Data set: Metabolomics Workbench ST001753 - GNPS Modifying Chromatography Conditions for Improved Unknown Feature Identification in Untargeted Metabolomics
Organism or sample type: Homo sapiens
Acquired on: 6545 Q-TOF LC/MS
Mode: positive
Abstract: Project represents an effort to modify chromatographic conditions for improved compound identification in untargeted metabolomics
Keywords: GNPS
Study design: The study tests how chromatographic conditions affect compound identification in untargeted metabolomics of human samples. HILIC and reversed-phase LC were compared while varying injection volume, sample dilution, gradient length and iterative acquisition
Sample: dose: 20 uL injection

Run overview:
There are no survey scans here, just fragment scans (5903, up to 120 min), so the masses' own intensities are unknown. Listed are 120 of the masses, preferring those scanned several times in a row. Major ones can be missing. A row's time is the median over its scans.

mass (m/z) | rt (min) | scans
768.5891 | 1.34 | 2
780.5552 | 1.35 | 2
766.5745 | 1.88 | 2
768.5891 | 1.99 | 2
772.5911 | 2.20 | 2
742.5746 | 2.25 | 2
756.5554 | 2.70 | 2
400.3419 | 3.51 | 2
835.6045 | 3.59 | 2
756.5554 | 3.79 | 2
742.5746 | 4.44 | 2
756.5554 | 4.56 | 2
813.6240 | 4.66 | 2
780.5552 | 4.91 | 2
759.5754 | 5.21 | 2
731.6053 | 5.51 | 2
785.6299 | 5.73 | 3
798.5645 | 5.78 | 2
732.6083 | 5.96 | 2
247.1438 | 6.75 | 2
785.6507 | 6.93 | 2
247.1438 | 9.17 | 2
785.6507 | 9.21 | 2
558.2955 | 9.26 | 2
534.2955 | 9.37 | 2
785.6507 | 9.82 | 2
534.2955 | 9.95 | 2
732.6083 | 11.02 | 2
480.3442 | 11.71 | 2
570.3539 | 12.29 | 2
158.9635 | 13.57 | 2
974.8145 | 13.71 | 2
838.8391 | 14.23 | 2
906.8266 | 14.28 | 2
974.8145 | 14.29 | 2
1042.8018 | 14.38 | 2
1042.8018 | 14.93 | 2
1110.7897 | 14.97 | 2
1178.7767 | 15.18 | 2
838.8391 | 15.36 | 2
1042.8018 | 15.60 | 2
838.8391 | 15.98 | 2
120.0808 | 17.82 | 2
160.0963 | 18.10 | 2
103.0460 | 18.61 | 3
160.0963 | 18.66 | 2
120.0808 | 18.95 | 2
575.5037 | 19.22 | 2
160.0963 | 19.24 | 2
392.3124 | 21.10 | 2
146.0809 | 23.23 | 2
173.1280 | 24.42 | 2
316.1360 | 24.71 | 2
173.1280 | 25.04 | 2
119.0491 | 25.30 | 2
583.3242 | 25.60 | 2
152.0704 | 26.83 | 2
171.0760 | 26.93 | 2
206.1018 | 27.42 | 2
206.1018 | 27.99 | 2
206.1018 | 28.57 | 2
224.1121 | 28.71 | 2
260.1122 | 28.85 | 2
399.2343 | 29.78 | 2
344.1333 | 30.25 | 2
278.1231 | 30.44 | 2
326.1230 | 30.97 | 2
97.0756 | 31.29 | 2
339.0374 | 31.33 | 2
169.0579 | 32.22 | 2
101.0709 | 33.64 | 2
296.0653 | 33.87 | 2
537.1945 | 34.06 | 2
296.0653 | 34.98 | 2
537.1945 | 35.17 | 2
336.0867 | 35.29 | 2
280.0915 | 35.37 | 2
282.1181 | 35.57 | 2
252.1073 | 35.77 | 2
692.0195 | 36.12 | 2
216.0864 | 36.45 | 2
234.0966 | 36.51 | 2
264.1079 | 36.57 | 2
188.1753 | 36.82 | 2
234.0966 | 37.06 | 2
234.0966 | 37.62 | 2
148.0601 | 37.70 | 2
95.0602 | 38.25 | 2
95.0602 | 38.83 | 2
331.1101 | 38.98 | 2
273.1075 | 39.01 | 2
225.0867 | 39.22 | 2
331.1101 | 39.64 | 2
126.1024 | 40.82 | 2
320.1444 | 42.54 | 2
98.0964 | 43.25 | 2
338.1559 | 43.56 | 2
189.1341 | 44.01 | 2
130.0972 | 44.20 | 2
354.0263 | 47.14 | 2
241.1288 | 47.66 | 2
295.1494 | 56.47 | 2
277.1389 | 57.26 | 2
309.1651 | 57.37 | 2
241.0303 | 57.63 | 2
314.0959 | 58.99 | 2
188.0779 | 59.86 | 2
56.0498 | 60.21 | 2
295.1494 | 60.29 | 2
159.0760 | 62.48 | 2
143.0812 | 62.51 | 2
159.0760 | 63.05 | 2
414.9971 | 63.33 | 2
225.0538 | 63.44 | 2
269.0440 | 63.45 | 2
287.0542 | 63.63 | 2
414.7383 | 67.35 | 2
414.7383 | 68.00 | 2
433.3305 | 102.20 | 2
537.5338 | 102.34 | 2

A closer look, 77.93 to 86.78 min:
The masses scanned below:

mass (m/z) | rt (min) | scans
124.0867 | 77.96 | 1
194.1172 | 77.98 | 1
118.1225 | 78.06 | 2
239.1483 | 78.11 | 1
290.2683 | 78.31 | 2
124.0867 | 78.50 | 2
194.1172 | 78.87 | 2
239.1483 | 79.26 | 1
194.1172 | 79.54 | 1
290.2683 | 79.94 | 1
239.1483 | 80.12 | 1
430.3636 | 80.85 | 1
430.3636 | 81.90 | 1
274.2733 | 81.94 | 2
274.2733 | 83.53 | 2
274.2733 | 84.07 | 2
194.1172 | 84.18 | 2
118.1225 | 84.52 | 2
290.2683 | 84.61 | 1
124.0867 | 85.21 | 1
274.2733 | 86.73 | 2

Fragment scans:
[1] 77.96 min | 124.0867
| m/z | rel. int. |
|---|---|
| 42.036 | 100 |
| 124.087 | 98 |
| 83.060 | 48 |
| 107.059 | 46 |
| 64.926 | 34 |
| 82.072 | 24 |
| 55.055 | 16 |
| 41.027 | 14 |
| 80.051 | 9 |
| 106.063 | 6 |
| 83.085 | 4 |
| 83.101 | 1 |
Composition C6H10N3+; not identified further. A better scan would help confirm this.

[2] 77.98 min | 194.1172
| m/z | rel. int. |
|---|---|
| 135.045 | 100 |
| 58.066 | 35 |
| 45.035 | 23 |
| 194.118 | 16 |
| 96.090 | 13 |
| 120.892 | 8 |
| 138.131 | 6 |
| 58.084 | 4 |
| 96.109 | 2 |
Likely formula C11H15NO2 ([M+H]+, ion C11H16NO2+).
Assigned peaks:
  194.118 C11H16NO2+ (precursor)
  135.045 C8H7O2+
  58.066 C3H8N+
  45.035 C2H5O+
Chance of each structure for C11H15NO2 [M+H]+:
  0.11 1,3-Benzodioxolylbutanamine, CCC(N)Cc1ccc2c(c1)OCO2
  0.05 3-[[ethyl(methyl)amino]methyl]benzoic acid, CCN(C)Cc1cccc(C(=O)O)c1
  0.05 CNC(C)Cc1cccc(C(=O)O)c1 (in silico)
  0.79 none of these

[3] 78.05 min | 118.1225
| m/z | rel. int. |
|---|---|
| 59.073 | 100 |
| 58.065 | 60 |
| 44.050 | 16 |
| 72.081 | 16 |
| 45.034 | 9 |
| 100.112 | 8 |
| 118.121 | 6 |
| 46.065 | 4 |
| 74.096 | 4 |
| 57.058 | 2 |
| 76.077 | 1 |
[M+H]+ of C6H15NO, probably N,N-Diethylethanolamine, CCN(CC)CCO. Class: Organonitrogen compounds.
Assigned peaks:
  100.112 C6H14N+
  72.081 C4H10N+
  58.065 C3H8N+
  46.065 C2H8N+
  45.034 C2H5O+
  44.050 C2H6N+
Chance of each structure for C6H15NO [M+H]+:
  0.80 N,N-Diethylethanolamine, CCN(CC)CCO
  0.20 none of these

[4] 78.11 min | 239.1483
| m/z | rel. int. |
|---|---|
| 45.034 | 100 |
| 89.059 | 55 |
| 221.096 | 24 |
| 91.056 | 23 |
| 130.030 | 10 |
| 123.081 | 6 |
[M+H]+ of C10H22O6, probably pentaethylene glycol, OCCOCCOCCOCCOCCO. Class: Organooxygen compounds. A better scan would help confirm this.
Assigned peaks:
  123.081 C8H11O+
  89.059 C4H9O2+ (*CCOCCO)
  45.034 C2H5O+
Chance of each structure for C10H22O6 [M+H]+:
  0.71 pentaethylene glycol, OCCOCCOCCOCCOCCO
  0.29 none of these

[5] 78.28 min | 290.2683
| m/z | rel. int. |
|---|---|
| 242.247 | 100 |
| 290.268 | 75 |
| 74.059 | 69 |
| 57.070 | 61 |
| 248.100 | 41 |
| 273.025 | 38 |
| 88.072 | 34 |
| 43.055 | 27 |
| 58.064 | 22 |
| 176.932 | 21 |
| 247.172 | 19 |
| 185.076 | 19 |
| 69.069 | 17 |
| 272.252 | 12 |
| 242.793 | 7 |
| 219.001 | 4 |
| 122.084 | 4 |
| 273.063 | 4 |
Likely formula C16H35NO3 ([M+H]+, ion C16H36NO3+).
Assigned peaks:
  290.268 C16H36NO3+ (precursor)
  242.247 C15H32NO+
  74.059 C3H8NO+
  69.069 C5H9+
  57.070 C4H9+
  43.055 C3H7+

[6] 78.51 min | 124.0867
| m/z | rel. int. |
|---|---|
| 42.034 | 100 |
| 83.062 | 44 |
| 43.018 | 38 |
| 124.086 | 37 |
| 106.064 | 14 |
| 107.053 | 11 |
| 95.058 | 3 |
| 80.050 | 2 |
Composition C6H10N3+; not identified further. A better scan would help confirm this.

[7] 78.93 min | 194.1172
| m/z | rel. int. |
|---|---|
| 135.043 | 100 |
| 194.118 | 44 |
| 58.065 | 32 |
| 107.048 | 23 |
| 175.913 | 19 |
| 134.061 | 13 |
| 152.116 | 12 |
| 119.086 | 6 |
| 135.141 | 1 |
Composition C11H16NO2+; not identified further. A better scan would help confirm this.

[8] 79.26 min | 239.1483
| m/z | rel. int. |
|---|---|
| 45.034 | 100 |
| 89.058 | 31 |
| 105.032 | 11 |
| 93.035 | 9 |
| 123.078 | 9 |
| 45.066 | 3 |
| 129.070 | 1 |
Best ion formula, uncertain: C10H23O6+.
Assigned peaks:
  93.035 C6H5O+
  45.034 C2H5O+
Chance of each structure for C10H22O6 [M+H]+:
  0.30 pentaethylene glycol, OCCOCCOCCOCCOCCO
  0.70 none of these

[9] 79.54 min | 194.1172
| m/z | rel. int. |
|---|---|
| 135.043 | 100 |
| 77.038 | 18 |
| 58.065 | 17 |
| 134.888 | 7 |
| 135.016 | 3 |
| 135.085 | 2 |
Likely formula C11H15NO2 ([M+H]+, ion C11H16NO2+).
Assigned peaks:
  135.043 C8H7O2+
  77.038 C6H5+
  58.065 C3H8N+
Chance of each structure for C11H15NO2 [M+H]+:
  0.20 pentyl pyridine-4-carboxylate, CCCCCOC(=O)c1ccncc1
  0.05 1,3-Benzodioxolylbutanamine, CCC(N)Cc1ccc2c(c1)OCO2
  0.75 none of these

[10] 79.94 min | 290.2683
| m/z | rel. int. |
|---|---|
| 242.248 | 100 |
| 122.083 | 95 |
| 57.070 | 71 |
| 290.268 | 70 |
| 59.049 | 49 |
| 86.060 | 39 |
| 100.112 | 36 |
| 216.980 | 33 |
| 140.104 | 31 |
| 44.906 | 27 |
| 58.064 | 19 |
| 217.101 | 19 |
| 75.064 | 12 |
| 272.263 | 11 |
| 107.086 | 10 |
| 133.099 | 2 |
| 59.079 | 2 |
Likely formula C16H35NO3 ([M+H]+, ion C16H36NO3+).
Assigned peaks:
  290.268 C16H36NO3+ (precursor)
  242.248 C15H32NO+
  107.086 C8H11+
  100.112 C6H14N+
  86.060 C4H8NO+
  59.049 C3H7O+
  57.070 C4H9+
Chance of each structure:
  0.13 hydroxyhexadecanoate, CCCCCCCCCCCCCCC(O)C(=O)O as [M+NH4]+
  0.04 N,N-bis(2-hydroxyethyl)dodecan-1-amine oxide, CCCCCCCCCCCC[N+]([O-])(CCO)CCO as [M+H]+
  0.83 none of these

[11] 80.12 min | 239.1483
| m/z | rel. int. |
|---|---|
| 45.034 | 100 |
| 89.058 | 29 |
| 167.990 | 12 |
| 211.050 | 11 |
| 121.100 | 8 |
Likely formula C10H22O6 ([M+H]+, ion C10H23O6+). A better scan would help confirm this.
Assigned peaks:
  45.034 C2H5O+
Chance of each structure for C10H22O6 [M+H]+:
  0.46 pentaethylene glycol, OCCOCCOCCOCCOCCO
  0.54 none of these

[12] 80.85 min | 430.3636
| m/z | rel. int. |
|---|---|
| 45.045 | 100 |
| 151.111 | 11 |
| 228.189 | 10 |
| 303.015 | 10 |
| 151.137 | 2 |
Ranked ion formulas (unconfirmed): C23H48N3O4+ 0.10.

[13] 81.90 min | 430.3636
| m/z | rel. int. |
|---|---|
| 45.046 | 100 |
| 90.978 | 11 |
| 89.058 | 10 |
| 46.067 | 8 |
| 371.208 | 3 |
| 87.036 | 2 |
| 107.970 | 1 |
Ranked ion formulas (unconfirmed): C23H48N3O4+ 0.21.

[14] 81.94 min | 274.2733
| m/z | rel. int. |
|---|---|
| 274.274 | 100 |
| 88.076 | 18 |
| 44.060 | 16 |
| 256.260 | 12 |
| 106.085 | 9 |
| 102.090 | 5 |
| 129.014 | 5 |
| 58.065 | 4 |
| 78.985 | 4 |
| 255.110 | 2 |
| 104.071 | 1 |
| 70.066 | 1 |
Tentatively Lauryldiethanolamine, CCCCCCCCCCCCN(CCO)CCO or a related isomer (C16H35NO2, [M+H]+).

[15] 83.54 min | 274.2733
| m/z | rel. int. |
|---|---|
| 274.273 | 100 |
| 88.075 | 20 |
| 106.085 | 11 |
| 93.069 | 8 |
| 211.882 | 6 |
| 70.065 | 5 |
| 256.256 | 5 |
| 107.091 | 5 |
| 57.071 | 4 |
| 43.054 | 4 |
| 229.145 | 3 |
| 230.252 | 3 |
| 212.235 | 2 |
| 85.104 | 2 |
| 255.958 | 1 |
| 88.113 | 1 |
Composition C16H36NO2+; not identified further.

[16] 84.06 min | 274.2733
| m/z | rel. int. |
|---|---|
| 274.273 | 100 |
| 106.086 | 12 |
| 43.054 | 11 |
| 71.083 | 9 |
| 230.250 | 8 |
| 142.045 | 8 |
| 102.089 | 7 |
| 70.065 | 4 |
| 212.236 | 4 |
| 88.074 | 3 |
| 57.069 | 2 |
Composition C16H36NO2+; not identified further.

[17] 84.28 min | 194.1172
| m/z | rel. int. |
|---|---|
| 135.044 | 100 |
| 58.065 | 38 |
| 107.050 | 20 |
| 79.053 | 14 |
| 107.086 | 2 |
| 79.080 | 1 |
[M]+ of C11H16NO2; best candidate, uncertain: (4-carboxyphenyl)methyl-trimethylazanium, C[N+](C)(C)Cc1ccc(C(=O)O)cc1.
Assigned peaks:
  135.044 C8H7O2+
  107.050 C7H7O+
  58.065 C3H8N+
Chance of each structure for C11H16NO2 [M]+:
  0.57 (4-carboxyphenyl)methyl-trimethylazanium, C[N+](C)(C)Cc1ccc(C(=O)O)cc1
  0.06 (3-carboxyphenyl)methyl-trimethylazanium, C[N+](C)(C)Cc1cccc(C(=O)O)c1
  0.37 none of these

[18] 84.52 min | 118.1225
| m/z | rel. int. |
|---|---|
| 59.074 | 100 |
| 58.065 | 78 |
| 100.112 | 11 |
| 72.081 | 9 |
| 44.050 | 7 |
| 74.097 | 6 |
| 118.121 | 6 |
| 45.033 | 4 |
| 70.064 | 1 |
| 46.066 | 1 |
[M+H]+ of C6H15NO, probably N,N-Diethylethanolamine, CCN(CC)CCO. Class: Organonitrogen compounds.
Assigned peaks:
  118.121 C6H16NO+ (precursor)
  100.112 C6H14N+
  74.097 C4H12N+
  72.081 C4H10N+
  58.065 C3H8N+
  44.050 C2H6N+
Chance of each structure for C6H15NO [M+H]+:
  0.80 N,N-Diethylethanolamine, CCN(CC)CCO
  0.20 none of these

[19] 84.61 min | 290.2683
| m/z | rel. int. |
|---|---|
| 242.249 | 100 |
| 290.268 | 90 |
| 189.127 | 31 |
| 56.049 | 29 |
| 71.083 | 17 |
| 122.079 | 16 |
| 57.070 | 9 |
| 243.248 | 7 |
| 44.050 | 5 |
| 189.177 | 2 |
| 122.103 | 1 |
Likely formula C16H35NO3 ([M+H]+, ion C16H36NO3+). Class: Organonitrogen compounds.
Assigned peaks:
  290.268 C16H36NO3+ (precursor)
  242.249 C15H32NO+
  57.070 C4H9+
  56.049 C3H6N+
  44.050 C2H6N+
Chance of each structure for C16H35NO3 [M+H]+:
  0.37 N,N-bis(2-hydroxyethyl)dodecan-1-amine oxide, CCCCCCCCCCCC[N+]([O-])(CCO)CCO
  0.63 none of these

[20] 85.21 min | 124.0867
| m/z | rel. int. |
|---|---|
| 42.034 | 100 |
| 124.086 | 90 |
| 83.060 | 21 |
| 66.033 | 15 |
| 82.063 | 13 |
[M+H]+ of C6H9N3; best candidate, uncertain: 3,3'-Iminobispropanenitrile, N#CCCNCCC#N. Class: Organonitrogen compounds.
Assigned peaks:
  124.086 C6H10N3+ (precursor)
  83.060 C4H7N2+
  66.033 C4H4N+
  42.034 C2H4N+
Chance of each structure for C6H9N3 [M+H]+:
  0.63 3,3'-Iminobispropanenitrile, N#CCCNCCC#N
  0.09 2-amino-4,6-dimethylpyrimidine, Cc1cc(C)nc(N)n1
  0.06 2,5-dimethylpyrimidin-4-amine, Cc1ncc(C)c(N)n1
  0.22 none of these

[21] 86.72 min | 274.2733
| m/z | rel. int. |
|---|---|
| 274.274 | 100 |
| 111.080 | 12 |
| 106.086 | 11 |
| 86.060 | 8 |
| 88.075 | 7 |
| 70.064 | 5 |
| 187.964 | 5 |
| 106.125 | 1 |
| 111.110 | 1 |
Composition C16H36NO2+; not identified further. Class: Fatty Acyls.
Assigned peaks:
  274.274 C16H36NO2+ (precursor)
  111.080 C7H11O+

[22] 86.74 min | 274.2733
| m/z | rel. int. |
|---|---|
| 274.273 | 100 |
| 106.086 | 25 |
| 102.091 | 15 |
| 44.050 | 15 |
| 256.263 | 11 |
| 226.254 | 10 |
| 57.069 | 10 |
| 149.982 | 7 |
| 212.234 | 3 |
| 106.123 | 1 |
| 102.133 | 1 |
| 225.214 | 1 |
Composition C16H36NO2+; not identified further.
Assigned peaks:
  274.273 C16H36NO2+ (precursor)
  256.263 C16H34NO+
  226.254 C15H32N+
  106.086 C4H12NO2+
  102.091 C5H12NO+
  57.069 C4H9+
  44.050 C2H6N+
Chance of each structure:
  0.14 CCCCCCCCCCCC[N+]([O-])(CC)CCO as [M+H]+ (in silico)
  0.12 Lauryldiethanolamine, CCCCCCCCCCCCN(CCO)CCO as [M+H]+
  0.03 Palmitic acid, CCCCCCCCCCCCCCCC(=O)O as [M+NH4]+
  0.71 none of these

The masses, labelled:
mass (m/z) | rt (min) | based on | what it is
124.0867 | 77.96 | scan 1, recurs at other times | probably C6H10N3+ (perhaps background, or a peak's tail)
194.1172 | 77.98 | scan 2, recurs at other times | probably C11H15NO2 [M+H]+ (perhaps background, or a peak's tail)
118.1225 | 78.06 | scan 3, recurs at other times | likely N,N-Diethylethanolamine, C6H15NO [M+H]+, usually a lab contaminant (perhaps background, or a peak's tail)
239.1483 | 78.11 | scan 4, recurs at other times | likely pentaethylene glycol, C10H22O6 [M+H]+, usually a lab contaminant (perhaps background, or a peak's tail)
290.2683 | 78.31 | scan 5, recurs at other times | probably C16H35NO3 [M+H]+ (perhaps background, or a peak's tail)
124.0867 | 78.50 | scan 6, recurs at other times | probably C6H10N3+ (perhaps background, or a peak's tail)
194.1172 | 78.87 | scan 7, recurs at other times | probably C11H16NO2+ (perhaps background, or a peak's tail)
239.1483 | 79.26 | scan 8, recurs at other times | tentatively C10H23O6+ (perhaps background, or a peak's tail)
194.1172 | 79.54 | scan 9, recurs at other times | probably C11H15NO2 [M+H]+ (perhaps background, or a peak's tail)
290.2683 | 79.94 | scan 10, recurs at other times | probably C16H35NO3 [M+H]+ (perhaps background, or a peak's tail)
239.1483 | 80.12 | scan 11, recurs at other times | probably C10H22O6 [M+H]+ (perhaps background, or a peak's tail)
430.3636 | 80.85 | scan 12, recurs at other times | no label (perhaps background, or a peak's tail)
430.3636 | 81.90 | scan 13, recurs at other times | no label (perhaps background, or a peak's tail)
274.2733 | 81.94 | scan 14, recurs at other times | tentatively Lauryldiethanolamine or an isomer, C16H35NO2 [M+H]+, usually a lab contaminant (perhaps background, or a peak's tail)
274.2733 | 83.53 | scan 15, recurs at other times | probably C16H36NO2+ (perhaps background, or a peak's tail)
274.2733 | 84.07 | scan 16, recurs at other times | probably C16H36NO2+ (perhaps background, or a peak's tail)
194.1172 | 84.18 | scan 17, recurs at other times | tentatively (4-carboxyphenyl)methyl-trimethylazanium, C11H16NO2 [M]+, usually a lab contaminant (perhaps background, or a peak's tail)
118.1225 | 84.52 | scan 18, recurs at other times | likely N,N-Diethylethanolamine, C6H15NO [M+H]+, usually a lab contaminant (perhaps background, or a peak's tail)
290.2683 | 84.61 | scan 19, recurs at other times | probably C16H35NO3 [M+H]+ (perhaps background, or a peak's tail)
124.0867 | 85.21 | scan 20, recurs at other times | tentatively 3,3'-Iminobispropanenitrile, C6H9N3 [M+H]+ (perhaps background, or a peak's tail)
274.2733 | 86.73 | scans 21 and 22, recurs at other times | C16H36NO2+ (perhaps background, or a peak's tail)